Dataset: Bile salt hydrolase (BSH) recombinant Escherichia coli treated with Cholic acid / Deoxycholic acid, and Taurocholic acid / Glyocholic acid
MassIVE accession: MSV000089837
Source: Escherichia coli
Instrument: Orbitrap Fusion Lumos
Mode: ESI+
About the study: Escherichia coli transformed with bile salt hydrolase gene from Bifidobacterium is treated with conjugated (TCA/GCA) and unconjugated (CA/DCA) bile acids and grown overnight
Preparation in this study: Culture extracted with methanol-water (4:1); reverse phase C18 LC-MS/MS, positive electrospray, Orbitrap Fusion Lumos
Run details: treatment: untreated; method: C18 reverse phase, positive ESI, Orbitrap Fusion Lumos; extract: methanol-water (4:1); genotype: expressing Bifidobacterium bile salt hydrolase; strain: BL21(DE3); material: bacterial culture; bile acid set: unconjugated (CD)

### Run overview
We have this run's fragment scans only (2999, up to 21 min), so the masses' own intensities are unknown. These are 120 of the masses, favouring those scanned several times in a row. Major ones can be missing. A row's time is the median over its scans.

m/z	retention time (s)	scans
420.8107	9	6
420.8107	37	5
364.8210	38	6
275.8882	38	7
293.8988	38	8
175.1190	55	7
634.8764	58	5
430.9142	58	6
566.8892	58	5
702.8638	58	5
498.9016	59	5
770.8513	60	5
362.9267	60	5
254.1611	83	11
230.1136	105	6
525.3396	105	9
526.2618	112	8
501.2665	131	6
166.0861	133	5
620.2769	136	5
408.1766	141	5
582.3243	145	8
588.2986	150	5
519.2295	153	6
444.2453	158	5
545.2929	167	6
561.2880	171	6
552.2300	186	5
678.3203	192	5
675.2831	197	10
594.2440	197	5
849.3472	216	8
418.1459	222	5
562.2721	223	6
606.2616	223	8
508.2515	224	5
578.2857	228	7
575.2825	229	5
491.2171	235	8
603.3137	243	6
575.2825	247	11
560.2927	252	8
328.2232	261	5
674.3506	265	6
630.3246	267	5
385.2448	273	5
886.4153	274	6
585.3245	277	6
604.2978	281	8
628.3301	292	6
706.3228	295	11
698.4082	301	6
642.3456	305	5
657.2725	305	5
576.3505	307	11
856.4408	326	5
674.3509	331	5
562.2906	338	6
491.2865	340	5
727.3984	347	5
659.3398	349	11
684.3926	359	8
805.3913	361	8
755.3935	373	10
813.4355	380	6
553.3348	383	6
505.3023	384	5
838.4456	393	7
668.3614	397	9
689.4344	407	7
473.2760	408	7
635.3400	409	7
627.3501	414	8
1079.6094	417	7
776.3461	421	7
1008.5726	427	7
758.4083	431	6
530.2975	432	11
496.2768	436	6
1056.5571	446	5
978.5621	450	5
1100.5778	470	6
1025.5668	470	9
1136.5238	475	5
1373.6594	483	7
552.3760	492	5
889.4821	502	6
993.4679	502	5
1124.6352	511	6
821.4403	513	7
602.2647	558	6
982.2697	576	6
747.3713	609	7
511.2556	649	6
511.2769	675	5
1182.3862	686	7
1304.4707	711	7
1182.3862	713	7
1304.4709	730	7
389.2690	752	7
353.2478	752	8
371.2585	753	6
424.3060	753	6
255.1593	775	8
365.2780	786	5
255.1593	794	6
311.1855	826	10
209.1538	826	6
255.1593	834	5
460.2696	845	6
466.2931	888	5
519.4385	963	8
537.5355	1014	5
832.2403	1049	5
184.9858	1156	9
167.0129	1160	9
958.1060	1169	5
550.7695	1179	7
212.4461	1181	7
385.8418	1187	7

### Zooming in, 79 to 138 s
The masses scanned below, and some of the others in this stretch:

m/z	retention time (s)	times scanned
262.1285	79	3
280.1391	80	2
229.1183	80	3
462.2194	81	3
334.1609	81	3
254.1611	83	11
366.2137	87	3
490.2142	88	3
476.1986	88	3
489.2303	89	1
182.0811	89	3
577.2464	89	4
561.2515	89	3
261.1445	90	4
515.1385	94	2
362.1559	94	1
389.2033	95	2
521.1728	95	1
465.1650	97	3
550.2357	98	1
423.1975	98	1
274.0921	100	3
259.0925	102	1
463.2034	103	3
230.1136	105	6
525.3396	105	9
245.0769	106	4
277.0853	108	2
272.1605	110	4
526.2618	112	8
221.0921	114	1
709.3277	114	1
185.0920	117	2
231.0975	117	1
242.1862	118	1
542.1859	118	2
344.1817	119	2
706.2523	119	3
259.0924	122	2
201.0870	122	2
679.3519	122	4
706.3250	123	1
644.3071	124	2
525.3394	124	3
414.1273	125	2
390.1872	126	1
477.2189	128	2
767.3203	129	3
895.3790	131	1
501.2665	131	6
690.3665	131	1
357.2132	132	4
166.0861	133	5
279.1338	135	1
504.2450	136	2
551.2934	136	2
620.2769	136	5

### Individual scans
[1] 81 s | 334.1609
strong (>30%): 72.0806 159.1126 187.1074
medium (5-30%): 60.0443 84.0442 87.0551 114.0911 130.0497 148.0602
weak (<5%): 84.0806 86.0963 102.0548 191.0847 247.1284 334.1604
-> Tentatively Ser-Val-Glu, CC(C)C(NC(=O)C(N)CO)C(=O)NC(CCC(=O)O)C(=O)O or a related isomer (C13H23N3O7, [M+H]+). Confidence 0.57.
Peak formulas, by exact mass:
  60.0443: C2H6NO+
  72.0806: C4H10N+
  84.0442: C4H6NO+
  87.0551: C3H7N2O+
  114.0911: C6H12NO+
  130.0497: C5H8NO3+
  159.1126: C7H15N2O2+
  187.1074: C8H15N2O3+
  334.1604: precursor

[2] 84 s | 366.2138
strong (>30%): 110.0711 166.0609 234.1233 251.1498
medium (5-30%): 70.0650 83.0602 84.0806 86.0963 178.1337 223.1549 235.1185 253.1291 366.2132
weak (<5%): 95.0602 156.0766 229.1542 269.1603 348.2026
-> Tentatively CC(C)CC(N)C(=O)NC(Cc1cnc[nH]1)C(=O)N1CCCC1C(=O)O or a related isomer (C17H27N5O4, [M+H]+). Confidence 0.53.
Candidates for C17H27N5O4 [M+H]+, with the chance of each:
  CC(C)CC(N)C(=O)NC(Cc1cnc[nH]1)C(=O)N1CCCC1C(=O)O 39%
  CCC(C)C(N)C(=O)NC(Cc1cnc[nH]1)C(=O)N1CCCC1C(=O)O 17%
  none of these 44%
Peak formulas, by exact mass:
  70.0650: C4H8N+
  83.0602: C4H7N2+
  84.0806: C5H10N+
  86.0963: C5H12N+
  110.0711: C5H8N3+
  166.0609: C7H8N3O2+
  178.1337: C10H16N3+
  223.1549: C11H19N4O+
  234.1233: C12H16N3O2+
  235.1185: C11H15N4O2+
  251.1498: C12H19N4O2+
  253.1291: C11H17N4O3+
  269.1603: C12H21N4O3+ (loss of C5H7NO)
  366.2132: precursor

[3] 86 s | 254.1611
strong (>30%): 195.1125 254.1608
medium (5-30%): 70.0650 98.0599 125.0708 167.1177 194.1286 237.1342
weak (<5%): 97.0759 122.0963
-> Tentatively Verpacamide A, NC(N)=NCCCC1NC(=O)C2CCCN2C1=O or a related isomer (C11H19N5O2, [M+H]+). Confidence 0.59. Likely class: Carboxylic acids and derivatives.
Peak formulas, by exact mass:
  70.0650: C4H8N+
  98.0599: C5H8NO+
  122.0963: C8H12N+
  125.0708: C6H9N2O+
  167.1177: C9H15N2O+ (loss of C2H5N3O)
  194.1286: C10H16N3O+ (loss of CH4N2O)
  195.1125: C10H15N2O2+ (loss of CH5N3)
  237.1342: C11H17N4O2+ (loss of NH3)
  254.1608: precursor

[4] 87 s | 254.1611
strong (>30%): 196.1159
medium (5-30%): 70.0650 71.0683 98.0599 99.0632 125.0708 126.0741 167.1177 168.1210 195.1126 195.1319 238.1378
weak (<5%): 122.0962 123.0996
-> Tentative composition C11H20N5O2+. Much of the strong signal is not assigned to this ion.

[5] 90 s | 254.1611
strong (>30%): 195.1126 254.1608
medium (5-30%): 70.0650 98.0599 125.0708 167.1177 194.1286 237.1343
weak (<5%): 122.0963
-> Tentatively Verpacamide A, NC(N)=NCCCC1NC(=O)C2CCCN2C1=O or a related isomer (C11H19N5O2, [M+H]+). Confidence 0.59.
Peak formulas, by exact mass:
  70.0650: C4H8N+
  98.0599: C5H8NO+
  122.0963: C8H12N+
  125.0708: C6H9N2O+
  167.1177: C9H15N2O+ (loss of C2H5N3O)
  194.1286: C10H16N3O+ (loss of CH4N2O)
  195.1126: C10H15N2O2+ (loss of CH5N3)
  237.1343: C11H17N4O2+ (loss of NH3)
  254.1608: precursor

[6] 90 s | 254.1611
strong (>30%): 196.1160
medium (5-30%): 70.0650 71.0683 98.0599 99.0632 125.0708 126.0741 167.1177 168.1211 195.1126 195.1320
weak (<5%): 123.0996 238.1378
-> Tentative composition C11H20N5O2+. Much of the strong signal is not assigned to this ion.

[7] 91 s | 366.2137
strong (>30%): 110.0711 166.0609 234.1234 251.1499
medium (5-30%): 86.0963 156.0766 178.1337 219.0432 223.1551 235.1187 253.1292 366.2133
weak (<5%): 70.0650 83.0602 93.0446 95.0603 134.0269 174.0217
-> Tentatively CC(C)CC(N)C(=O)NC(Cc1cnc[nH]1)C(=O)N1CCCC1C(=O)O or a related isomer (C17H27N5O4, [M+H]+). Confidence 0.52.
Candidates for C17H27N5O4 [M+H]+, with the chance of each:
  CC(C)CC(N)C(=O)NC(Cc1cnc[nH]1)C(=O)N1CCCC1C(=O)O 39%
  CCC(C)C(N)C(=O)NC(Cc1cnc[nH]1)C(=O)N1CCCC1C(=O)O 17%
  none of these 44%
Peak formulas, by exact mass:
  86.0963: C5H12N+
  95.0603: C5H7N2+
  110.0711: C5H8N3+
  156.0766: C6H10N3O2+
  166.0609: C7H8N3O2+
  178.1337: C10H16N3+
  223.1551: C11H19N4O+
  234.1234: C12H16N3O2+
  235.1187: C11H15N4O2+
  251.1499: C12H19N4O2+
  253.1292: C11H17N4O3+
  366.2133: precursor

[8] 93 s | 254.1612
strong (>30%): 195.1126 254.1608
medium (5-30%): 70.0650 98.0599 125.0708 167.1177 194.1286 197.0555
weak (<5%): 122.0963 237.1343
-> Tentatively Verpacamide A, NC(N)=NCCCC1NC(=O)C2CCCN2C1=O or a related isomer (C11H19N5O2, [M+H]+). Confidence 0.59.
Peak formulas, by exact mass:
  70.0650: C4H8N+
  98.0599: C5H8NO+
  125.0708: C6H9N2O+
  167.1177: C9H15N2O+ (loss of C2H5N3O)
  194.1286: C10H16N3O+ (loss of CH4N2O)
  195.1126: C10H15N2O2+ (loss of CH5N3)
  237.1343: C11H17N4O2+ (loss of NH3)
  254.1608: precursor

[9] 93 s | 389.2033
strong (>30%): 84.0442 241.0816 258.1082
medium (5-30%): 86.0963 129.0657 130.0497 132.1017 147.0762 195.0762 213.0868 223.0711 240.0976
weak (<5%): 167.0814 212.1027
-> Likely formula C16H28N4O7 ([M+H]+, ion C16H29N4O7+). Confidence 1.00.
Candidates for C16H28N4O7 [M+H]+, with the chance of each:
  Glu-Gln-Leu, CC(C)CC(NC(=O)C(CCC(N)=O)NC(=O)C(N)CCC(=O)O)C(=O)O 13%
  none of these 87%
Peak formulas, by exact mass:
  84.0442: C4H6NO+
  86.0963: C5H12N+
  129.0657: C5H9N2O2+
  130.0497: C5H8NO3+
  132.1017: C6H14NO2+
  147.0762: C5H11N2O3+
  195.0762: C9H11N2O3+
  213.0868: C9H13N2O4+
  240.0976: C10H14N3O4+
  241.0816: C10H13N2O5+
  258.1082: C10H16N3O5+

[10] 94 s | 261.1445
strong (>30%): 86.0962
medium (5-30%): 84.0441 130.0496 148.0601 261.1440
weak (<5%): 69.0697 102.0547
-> Likely Leu-Glu, CC(C)CC(N)C(=O)NC(CCC(=O)O)C(=O)O or a close isomer (C11H20N2O5, [M+H]+). Confidence 0.88.
Peak formulas, by exact mass:
  84.0441: C4H6NO+
  86.0962: C5H12N+
  130.0496: C5H8NO3+
  261.1440: precursor

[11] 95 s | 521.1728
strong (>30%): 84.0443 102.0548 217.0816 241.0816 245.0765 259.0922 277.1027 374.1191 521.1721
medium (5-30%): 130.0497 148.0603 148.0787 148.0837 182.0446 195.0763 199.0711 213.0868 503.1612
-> Likely formula C19H28N4O13 ([M+H]+, ion C19H29N4O13+). Confidence 0.98.
Peak formulas, by exact mass:
  84.0443: C4H6NO+
  102.0548: C4H8NO2+
  130.0497: C5H8NO3+
  182.0446: C8H8NO4+
  195.0763: C9H11N2O3+
  199.0711: C8H11N2O4+
  213.0868: C9H13N2O4+
  217.0816: C8H13N2O5+
  241.0816: C10H13N2O5+
  245.0765: C9H13N2O6+
  259.0922: C10H15N2O6+
  277.1027: C10H17N2O7+
  374.1191: C14H20N3O9+
  503.1612: C19H27N4O12+ (loss of H2O)
  521.1721: precursor

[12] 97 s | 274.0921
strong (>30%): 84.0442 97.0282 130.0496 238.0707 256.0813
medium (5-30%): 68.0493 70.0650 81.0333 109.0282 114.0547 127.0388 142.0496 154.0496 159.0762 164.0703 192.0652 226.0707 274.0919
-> Ion formula C11H16NO7+; adduct and structure open. Confidence 0.99.
Peak formulas, by exact mass:
  68.0493: C4H6N+
  70.0650: C4H8N+
  81.0333: C5H5O+
  84.0442: C4H6NO+
  97.0282: C5H5O2+
  109.0282: C6H5O2+
  114.0547: C5H8NO2+
  127.0388: C6H7O3+
  130.0496: C5H8NO3+
  142.0496: C6H8NO3+
  154.0496: C7H8NO3+
  164.0703: C9H10NO2+
  192.0652: C10H10NO3+
  226.0707: C10H12NO5+ (loss of CH4O2)
  238.0707: C11H12NO5+ (loss of 2 H2O)
  256.0813: C11H14NO6+ (loss of H2O)
  274.0919: precursor

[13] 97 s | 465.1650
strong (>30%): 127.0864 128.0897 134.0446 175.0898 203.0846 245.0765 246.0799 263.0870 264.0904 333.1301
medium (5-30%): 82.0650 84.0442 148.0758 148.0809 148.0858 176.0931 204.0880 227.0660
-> Likely formula C17H28N4O9S ([M+H]+, ion C17H29N4O9S+). Confidence 0.98. Likely class: Polypeptides.
Candidates for C17H28N4O9S [M+H]+, with the chance of each:
  CSCCC(NC(=O)C(C)N)C(=O)NC(CCC(=O)O)C(=O)NC(CC(=O)O)C(=O)O (in silico) 21%
  none of these 79%
Peak formulas, by exact mass:
  82.0650: C5H8N+
  84.0442: C4H6NO+
  127.0864: C6H11N2O+
  134.0446: C4H8NO4+
  175.0898: C7H15N2OS+
  227.0660: C9H11N2O5+
  245.0765: C9H13N2O6+
  246.0799: C10H16NO4S+
  263.0870: C9H15N2O7+
  264.0904: C10H18NO5S+

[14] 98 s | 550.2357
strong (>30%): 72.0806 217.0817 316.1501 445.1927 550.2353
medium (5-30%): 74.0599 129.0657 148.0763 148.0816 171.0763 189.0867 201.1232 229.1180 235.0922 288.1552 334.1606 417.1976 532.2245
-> Likely formula C21H35N5O12 ([M+H]+, ion C21H36N5O12+). Confidence 0.99.
Candidates for C21H35N5O12 [M+H]+, with the chance of each:
  CC(C)C(NC(=O)C(CC(=O)O)NC(=O)C(N)C(C)O)C(=O)NC(CCC(=O)O)C(=O)NC(CO)C(=O)O (in silico) 11%
  none of these 89%
Peak formulas, by exact mass:
  72.0806: C4H10N+
  74.0599: C3H8NO+
  129.0657: C5H9N2O2+
  171.0763: C7H11N2O3+
  189.0867: C7H13N2O4+
  201.1232: C9H17N2O3+
  217.0817: C8H13N2O5+
  229.1180: C10H17N2O4+
  235.0922: C8H15N2O6+
  288.1552: C12H22N3O5+
  316.1501: C13H22N3O6+
  334.1606: C13H24N3O7+
  417.1976: C17H29N4O8+
  445.1927: C18H29N4O9+
  532.2245: C21H34N5O11+ (loss of H2O)
  550.2353: precursor

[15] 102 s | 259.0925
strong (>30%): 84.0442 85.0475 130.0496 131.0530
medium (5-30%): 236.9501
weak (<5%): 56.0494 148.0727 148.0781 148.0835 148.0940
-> Possibly a dimer of the ion at 130.0496. Losses from the precursor: C5H7NO3 to 130.0496. By mass alone: 130.0496 C5H8NO3+, 84.0442 C4H6NO+. No formula scored well. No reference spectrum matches.

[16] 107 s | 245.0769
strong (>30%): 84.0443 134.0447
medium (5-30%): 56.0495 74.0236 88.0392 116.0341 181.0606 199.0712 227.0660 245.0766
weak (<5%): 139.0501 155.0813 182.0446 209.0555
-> Tentatively PyroGlu-Asp, O=C(O)CC(NC(=O)C1CCC(=O)N1)C(=O)O or a related isomer (C9H12N2O6, [M+H]+). Confidence 0.67.
Peak formulas, by exact mass:
  56.0495: C3H6N+
  74.0236: C2H4NO2+
  84.0443: C4H6NO+
  88.0392: C3H6NO2+
  116.0341: C4H6NO3+
  134.0447: C4H8NO4+
  181.0606: C8H9N2O3+ (loss of CH2O2 + H2O)
  182.0446: C8H8NO4+ (loss of CH5NO2)
  199.0712: C8H11N2O4+ (loss of CH2O2)
  227.0660: C9H11N2O5+ (loss of H2O)
  245.0766: precursor

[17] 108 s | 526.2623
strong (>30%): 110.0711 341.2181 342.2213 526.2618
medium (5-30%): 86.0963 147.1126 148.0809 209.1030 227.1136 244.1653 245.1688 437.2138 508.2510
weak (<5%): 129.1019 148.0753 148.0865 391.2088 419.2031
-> Tentatively CC(C)CC(NC(=O)CNC(=O)C(N)CCC(=O)O)C(=O)NC(Cc1cnc[nH]1)C(=O)NC(C)C(=O)O or a related isomer (C22H35N7O8, [M+H]+). Confidence 0.51.
Candidates for C22H35N7O8 [M+H]+, with the chance of each:
  CC(C)CC(NC(=O)CNC(=O)C(N)CCC(=O)O)C(=O)NC(Cc1cnc[nH]1)C(=O)NC(C)C(=O)O 16%
  none of these 84%
Peak formulas, by exact mass:
  86.0963: C5H12N+
  110.0711: C5H8N3+
  129.1019: C6H13N2O+
  147.1126: C6H15N2O2+
  209.1030: C9H13N4O2+
  227.1136: C9H15N4O3+
  244.1653: C11H22N3O3+
  341.2181: C16H29N4O4+
  391.2088: C18H27N6O4+
  419.2031: C19H27N6O5+
  437.2138: C19H29N6O6+ (loss of C3H7NO2)
  508.2510: C22H34N7O7+ (loss of H2O)
  526.2618: precursor

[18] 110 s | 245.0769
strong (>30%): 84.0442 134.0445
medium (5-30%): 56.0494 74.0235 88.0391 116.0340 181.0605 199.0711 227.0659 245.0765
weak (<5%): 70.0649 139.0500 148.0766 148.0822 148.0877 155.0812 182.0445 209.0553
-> Tentatively PyroGlu-Asp, O=C(O)CC(NC(=O)C1CCC(=O)N1)C(=O)O or a related isomer (C9H12N2O6, [M+H]+). Confidence 0.67.
Peak formulas, by exact mass:
  56.0494: C3H6N+
  74.0235: C2H4NO2+
  84.0442: C4H6NO+
  88.0391: C3H6NO2+
  116.0340: C4H6NO3+
  134.0445: C4H8NO4+
  139.0500: C6H7N2O2+
  181.0605: C8H9N2O3+ (loss of CH2O2 + H2O)
  182.0445: C8H8NO4+ (loss of CH5NO2)
  199.0711: C8H11N2O4+ (loss of CH2O2)
  227.0659: C9H11N2O5+ (loss of H2O)
  245.0765: precursor

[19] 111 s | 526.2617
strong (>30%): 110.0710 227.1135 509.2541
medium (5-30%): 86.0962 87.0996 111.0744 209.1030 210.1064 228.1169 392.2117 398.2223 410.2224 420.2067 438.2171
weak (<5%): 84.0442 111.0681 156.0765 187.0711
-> Tentatively CC(C)CC(NC(=O)CNC(=O)C(N)CCC(=O)O)C(=O)NC(Cc1cnc[nH]1)C(=O)NC(C)C(=O)O or a related isomer (C22H35N7O8, [M+H]+). Confidence 0.52.
Candidates for C22H35N7O8 [M+H]+, with the chance of each:
  CC(C)CC(NC(=O)CNC(=O)C(N)CCC(=O)O)C(=O)NC(Cc1cnc[nH]1)C(=O)NC(C)C(=O)O 11%
  none of these 89%
Peak formulas, by exact mass:
  84.0442: C4H6NO+
  86.0962: C5H12N+
  110.0710: C5H8N3+
  156.0765: C6H10N3O2+
  187.0711: C7H11N2O4+
  209.1030: C9H13N4O2+
  227.1135: C9H15N4O3+

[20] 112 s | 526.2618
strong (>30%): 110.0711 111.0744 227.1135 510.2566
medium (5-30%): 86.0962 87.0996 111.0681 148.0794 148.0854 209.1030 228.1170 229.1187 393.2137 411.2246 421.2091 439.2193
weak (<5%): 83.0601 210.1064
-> Tentatively CC(C)CC(NC(=O)CNC(=O)C(N)CCC(=O)O)C(=O)NC(Cc1cnc[nH]1)C(=O)NC(C)C(=O)O or a related isomer (C22H35N7O8, [M+H]+). Confidence 0.51. Likely class: Polypeptides.
Candidates for C22H35N7O8 [M+H]+, with the chance of each:
  CC(C)CC(NC(=O)CNC(=O)C(N)CCC(=O)O)C(=O)NC(Cc1cnc[nH]1)C(=O)NC(C)C(=O)O 15%
  none of these 85%
Peak formulas, by exact mass:
  83.0601: C4H7N2+
  86.0962: C5H12N+
  110.0711: C5H8N3+
  209.1030: C9H13N4O2+
  227.1135: C9H15N4O3+
  439.2193: C20H31N4O7+ (loss of C2H5N3O)

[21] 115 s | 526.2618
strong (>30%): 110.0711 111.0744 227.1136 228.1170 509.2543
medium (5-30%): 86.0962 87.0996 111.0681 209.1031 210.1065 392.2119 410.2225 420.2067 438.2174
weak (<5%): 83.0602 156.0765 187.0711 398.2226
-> Tentatively CC(C)CC(NC(=O)CNC(=O)C(N)CCC(=O)O)C(=O)NC(Cc1cnc[nH]1)C(=O)NC(C)C(=O)O or a related isomer (C22H35N7O8, [M+H]+). Confidence 0.52.
Candidates for C22H35N7O8 [M+H]+, with the chance of each:
  CC(C)CC(NC(=O)CNC(=O)C(N)CCC(=O)O)C(=O)NC(Cc1cnc[nH]1)C(=O)NC(C)C(=O)O 11%
  none of these 89%
Peak formulas, by exact mass:
  86.0962: C5H12N+
  110.0711: C5H8N3+
  156.0765: C6H10N3O2+
  187.0711: C7H11N2O4+
  209.1031: C9H13N4O2+
  227.1136: C9H15N4O3+

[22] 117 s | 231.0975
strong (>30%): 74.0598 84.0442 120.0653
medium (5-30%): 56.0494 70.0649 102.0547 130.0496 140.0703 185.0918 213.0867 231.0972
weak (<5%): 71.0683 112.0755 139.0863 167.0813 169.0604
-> Ion formula C9H15N2O5+; adduct and structure open. Confidence 1.00. Likely class: Carboxylic acids and derivatives.
Candidates, with the chance of each:
  CC(O)C(NC(=O)C1CCC(=O)N1)C(=O)O as [M+H]+ 25%
  Glu-Thr, CC(O)C(NC(=O)C(N)CCC(=O)O)C(=O)O as [M+H-H2O]+ 20%
  gamma-glutamylthreonine, CC(O)C(NC(=O)CCC(N)C(=O)O)C(=O)O as [M+H-H2O]+ 4%
  none of these 51%
Peak formulas, by exact mass:
  56.0494: C3H6N+
  70.0649: C4H8N+
  74.0598: C3H8NO+
  84.0442: C4H6NO+
  102.0547: C4H8NO2+
  120.0653: C4H10NO3+
  130.0496: C5H8NO3+
  140.0703: C7H10NO2+ (loss of C2H5NO3)
  167.0813: C8H11N2O2+ (loss of CH2O2 + H2O)
  169.0604: C7H9N2O3+ (loss of C2H6O2)
  185.0918: C8H13N2O3+ (loss of CH2O2)
  213.0867: C9H13N2O4+ (loss of H2O)
  231.0972: precursor

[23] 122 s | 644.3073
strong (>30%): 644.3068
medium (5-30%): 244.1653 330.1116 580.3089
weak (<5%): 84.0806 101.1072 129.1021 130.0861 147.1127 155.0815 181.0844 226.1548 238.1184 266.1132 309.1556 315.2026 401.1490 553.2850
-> Tentative composition C27H46N7O9S+. Confidence 0.68.
Peak formulas, by exact mass:
  84.0806: C5H10N+
  129.1021: C6H13N2O+
  130.0861: C6H12NO2+
  147.1127: C6H15N2O2+
  155.0815: C7H11N2O2+
  226.1548: C11H20N3O2+
  244.1653: C11H22N3O3+
  266.1132: C12H16N3O4+
  309.1556: C14H21N4O4+
  315.2026: C14H27N4O4+
  401.1490: C16H25N4O6S+
  553.2850: C26H41N4O9+ (loss of CH5N3S)
  580.3089: C26H42N7O8+ (loss of CH4OS)
  644.3068: precursor

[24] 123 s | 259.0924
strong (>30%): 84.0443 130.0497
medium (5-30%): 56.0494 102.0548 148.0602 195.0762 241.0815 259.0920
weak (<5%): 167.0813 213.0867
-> Tentatively Glu-glu, NC(CCC(=O)O)C(=O)NC(CCC(=O)O)C(=O)O or a related isomer (C10H16N2O7, [M+H-H2O]+). Confidence 0.54. Likely class: Carboxylic acids and derivatives.
Peak formulas, by exact mass:
  56.0494: C3H6N+
  84.0443: C4H6NO+
  102.0548: C4H8NO2+
  130.0497: C5H8NO3+
  195.0762: C9H11N2O3+ (loss of CH2O2 + H2O)
  241.0815: C10H13N2O5+ (loss of H2O)
  259.0920: precursor

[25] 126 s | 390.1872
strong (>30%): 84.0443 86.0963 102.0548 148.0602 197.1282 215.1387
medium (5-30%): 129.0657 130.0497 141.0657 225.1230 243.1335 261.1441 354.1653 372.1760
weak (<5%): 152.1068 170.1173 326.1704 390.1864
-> Tentatively Glu-Leu-Glu, CC(C)CC(NC(=O)C(N)CCC(=O)O)C(=O)NC(CCC(=O)O)C(=O)O or a related isomer (C16H27N3O8, [M+H]+). Confidence 0.62.
Peak formulas, by exact mass:
  84.0443: C4H6NO+
  86.0963: C5H12N+
  102.0548: C4H8NO2+
  129.0657: C5H9N2O2+
  130.0497: C5H8NO3+
  141.0657: C6H9N2O2+
  170.1173: C9H16NO2+
  197.1282: C10H17N2O2+
  215.1387: C10H19N2O3+
  225.1230: C11H17N2O3+
  243.1335: C11H19N2O4+
  261.1441: C11H21N2O5+
  354.1653: C16H24N3O6+ (loss of 2 H2O)
  372.1760: C16H26N3O7+ (loss of H2O)
  390.1864: precursor

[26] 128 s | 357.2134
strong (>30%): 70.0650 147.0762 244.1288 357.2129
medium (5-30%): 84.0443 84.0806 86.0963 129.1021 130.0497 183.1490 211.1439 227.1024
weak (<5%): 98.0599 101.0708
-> Tentatively Ile-Pro-Gln, CCC(C)C(N)C(=O)N1CCCC1C(=O)NC(CCC(N)=O)C(=O)O or a related isomer (C16H28N4O5, [M+H]+). Confidence 0.53.
Candidates for C16H28N4O5 [M+H]+, with the chance of each:
  Ile-Pro-Gln, CCC(C)C(N)C(=O)N1CCCC1C(=O)NC(CCC(N)=O)C(=O)O 38%
  Leu-Pro-Gln, CC(C)CC(N)C(=O)N1CCCC1C(=O)NC(CCC(N)=O)C(=O)O 20%
  none of these 42%
Peak formulas, by exact mass:
  70.0650: C4H8N+
  84.0443: C4H6NO+
  84.0806: C5H10N+
  86.0963: C5H12N+
  129.1021: C6H13N2O+
  130.0497: C5H8NO3+
  147.0762: C5H11N2O3+
  183.1490: C10H19N2O+
  211.1439: C11H19N2O2+
  227.1024: C10H15N2O4+
  244.1288: C10H18N3O4+
  357.2129: precursor

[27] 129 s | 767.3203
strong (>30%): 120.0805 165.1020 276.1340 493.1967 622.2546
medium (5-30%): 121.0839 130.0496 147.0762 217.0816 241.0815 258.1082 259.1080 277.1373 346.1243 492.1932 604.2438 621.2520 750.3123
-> Tentatively NC(=O)CCC(NC(=O)C(CCC(=O)O)NC(=O)C(CCC(=O)O)NC(=O)C(CO)NC(=O)C(CCC(N)=O)NC(=O)C(N)Cc1ccccc1)C(=O)O or a related isomer (C32H46N8O14, [M+H]+). Confidence 0.52.
Candidates for C32H46N8O14 [M+H]+, with the chance of each:
  NC(=O)CCC(NC(=O)C(CCC(=O)O)NC(=O)C(CCC(=O)O)NC(=O)C(CO)NC(=O)C(CCC(N)=O)NC(=O)C(N)Cc1ccccc1)C(=O)O 40%
  none of these 60%
Peak formulas, by exact mass:
  120.0805: C8H10N+
  130.0496: C5H8NO3+
  147.0762: C5H11N2O3+
  165.1020: C9H13N2O+
  217.0816: C8H13N2O5+
  241.0815: C10H13N2O5+
  258.1082: C10H16N3O5+
  259.1080: C14H15N2O3+
  276.1340: C14H18N3O3+
  492.1932: C18H30N5O11+

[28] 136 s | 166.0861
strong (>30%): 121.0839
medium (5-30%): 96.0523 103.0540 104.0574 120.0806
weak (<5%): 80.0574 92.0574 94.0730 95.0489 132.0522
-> Ion formula C9H12NO2+; adduct and structure open. Much of the strong signal is not assigned to this ion.

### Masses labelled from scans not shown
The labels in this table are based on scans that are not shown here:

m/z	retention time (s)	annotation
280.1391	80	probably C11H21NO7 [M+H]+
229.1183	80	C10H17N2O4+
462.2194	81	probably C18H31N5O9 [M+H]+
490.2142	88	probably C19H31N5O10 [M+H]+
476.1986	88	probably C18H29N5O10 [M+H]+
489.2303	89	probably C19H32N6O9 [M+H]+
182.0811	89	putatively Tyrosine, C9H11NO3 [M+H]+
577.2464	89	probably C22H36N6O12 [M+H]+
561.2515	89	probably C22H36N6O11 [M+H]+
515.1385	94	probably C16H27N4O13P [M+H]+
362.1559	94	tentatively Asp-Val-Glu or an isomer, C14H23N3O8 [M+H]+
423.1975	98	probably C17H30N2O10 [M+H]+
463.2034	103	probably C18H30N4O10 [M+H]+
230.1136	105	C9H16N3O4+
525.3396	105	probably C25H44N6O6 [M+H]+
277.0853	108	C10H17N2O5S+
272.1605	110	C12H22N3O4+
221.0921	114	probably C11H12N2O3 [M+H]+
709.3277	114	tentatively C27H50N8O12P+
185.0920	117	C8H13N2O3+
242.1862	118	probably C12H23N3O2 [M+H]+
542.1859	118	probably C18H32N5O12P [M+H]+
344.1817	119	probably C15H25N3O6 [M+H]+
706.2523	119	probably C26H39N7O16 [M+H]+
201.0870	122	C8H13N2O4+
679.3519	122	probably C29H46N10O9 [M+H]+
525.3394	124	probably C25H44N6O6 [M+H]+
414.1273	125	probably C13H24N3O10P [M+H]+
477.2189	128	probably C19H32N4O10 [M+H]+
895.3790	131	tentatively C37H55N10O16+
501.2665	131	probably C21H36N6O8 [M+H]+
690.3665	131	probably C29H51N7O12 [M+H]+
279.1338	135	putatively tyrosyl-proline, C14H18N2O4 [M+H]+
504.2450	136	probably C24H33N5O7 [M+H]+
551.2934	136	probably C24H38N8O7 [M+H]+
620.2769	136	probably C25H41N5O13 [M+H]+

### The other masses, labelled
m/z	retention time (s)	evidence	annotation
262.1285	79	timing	probably [M+H-H2O]+ of the molecule that gives 280.1391 (C11H21NO7)
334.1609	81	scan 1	tentatively Ser-Val-Glu or an isomer, C13H23N3O7 [M+H]+
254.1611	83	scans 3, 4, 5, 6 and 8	tentatively Verpacamide A or an isomer, C11H19N5O2 [M+H]+
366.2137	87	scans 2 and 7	tentatively CC(C)CC(N)C(=O)NC(Cc1cnc[nH]1)C(=O)N1CCCC1C(=O)O or an isomer, C17H27N5O4 [M+H]+
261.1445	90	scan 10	likely Leu-Glu or an isomer, C11H20N2O5 [M+H]+
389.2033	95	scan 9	probably C16H28N4O7 [M+H]+
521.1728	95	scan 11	probably C19H28N4O13 [M+H]+
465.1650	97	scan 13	probably C17H28N4O9S [M+H]+
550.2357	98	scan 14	probably C21H35N5O12 [M+H]+
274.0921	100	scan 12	C11H16NO7+
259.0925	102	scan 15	no label
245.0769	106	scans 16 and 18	tentatively PyroGlu-Asp or an isomer, C9H12N2O6 [M+H]+
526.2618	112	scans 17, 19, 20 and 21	tentatively CC(C)CC(NC(=O)CNC(=O)C(N)CCC(=O)O)C(=O)NC(Cc1cnc[nH]1)C(=O)NC(C)C(=O)O or an isomer, C22H35N7O8 [M+H]+
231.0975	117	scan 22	C9H15N2O5+
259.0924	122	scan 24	tentatively Glu-glu or an isomer, C10H16N2O7 [M+H-H2O]+
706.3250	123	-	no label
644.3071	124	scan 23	tentatively C27H46N7O9S+
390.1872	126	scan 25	tentatively Glu-Leu-Glu or an isomer, C16H27N3O8 [M+H]+
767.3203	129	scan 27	tentatively NC(=O)CCC(NC(=O)C(CCC(=O)O)NC(=O)C(CCC(=O)O)NC(=O)C(CO)NC(=O)C(CCC(N)=O)NC(=O)C(N)Cc1ccccc1)C(=O)O or an isomer, C32H46N8O14 [M+H]+
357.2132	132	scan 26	tentatively Ile-Pro-Gln or an isomer, C16H28N4O5 [M+H]+
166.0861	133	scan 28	probably C9H12NO2+ (the spectrum may be mixed)

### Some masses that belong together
- At 80 s, 2 masses probably come from one molecule, C11H21NO7: 280.1391 [M+H]+ and 262.1285 [M+H-H2O]+.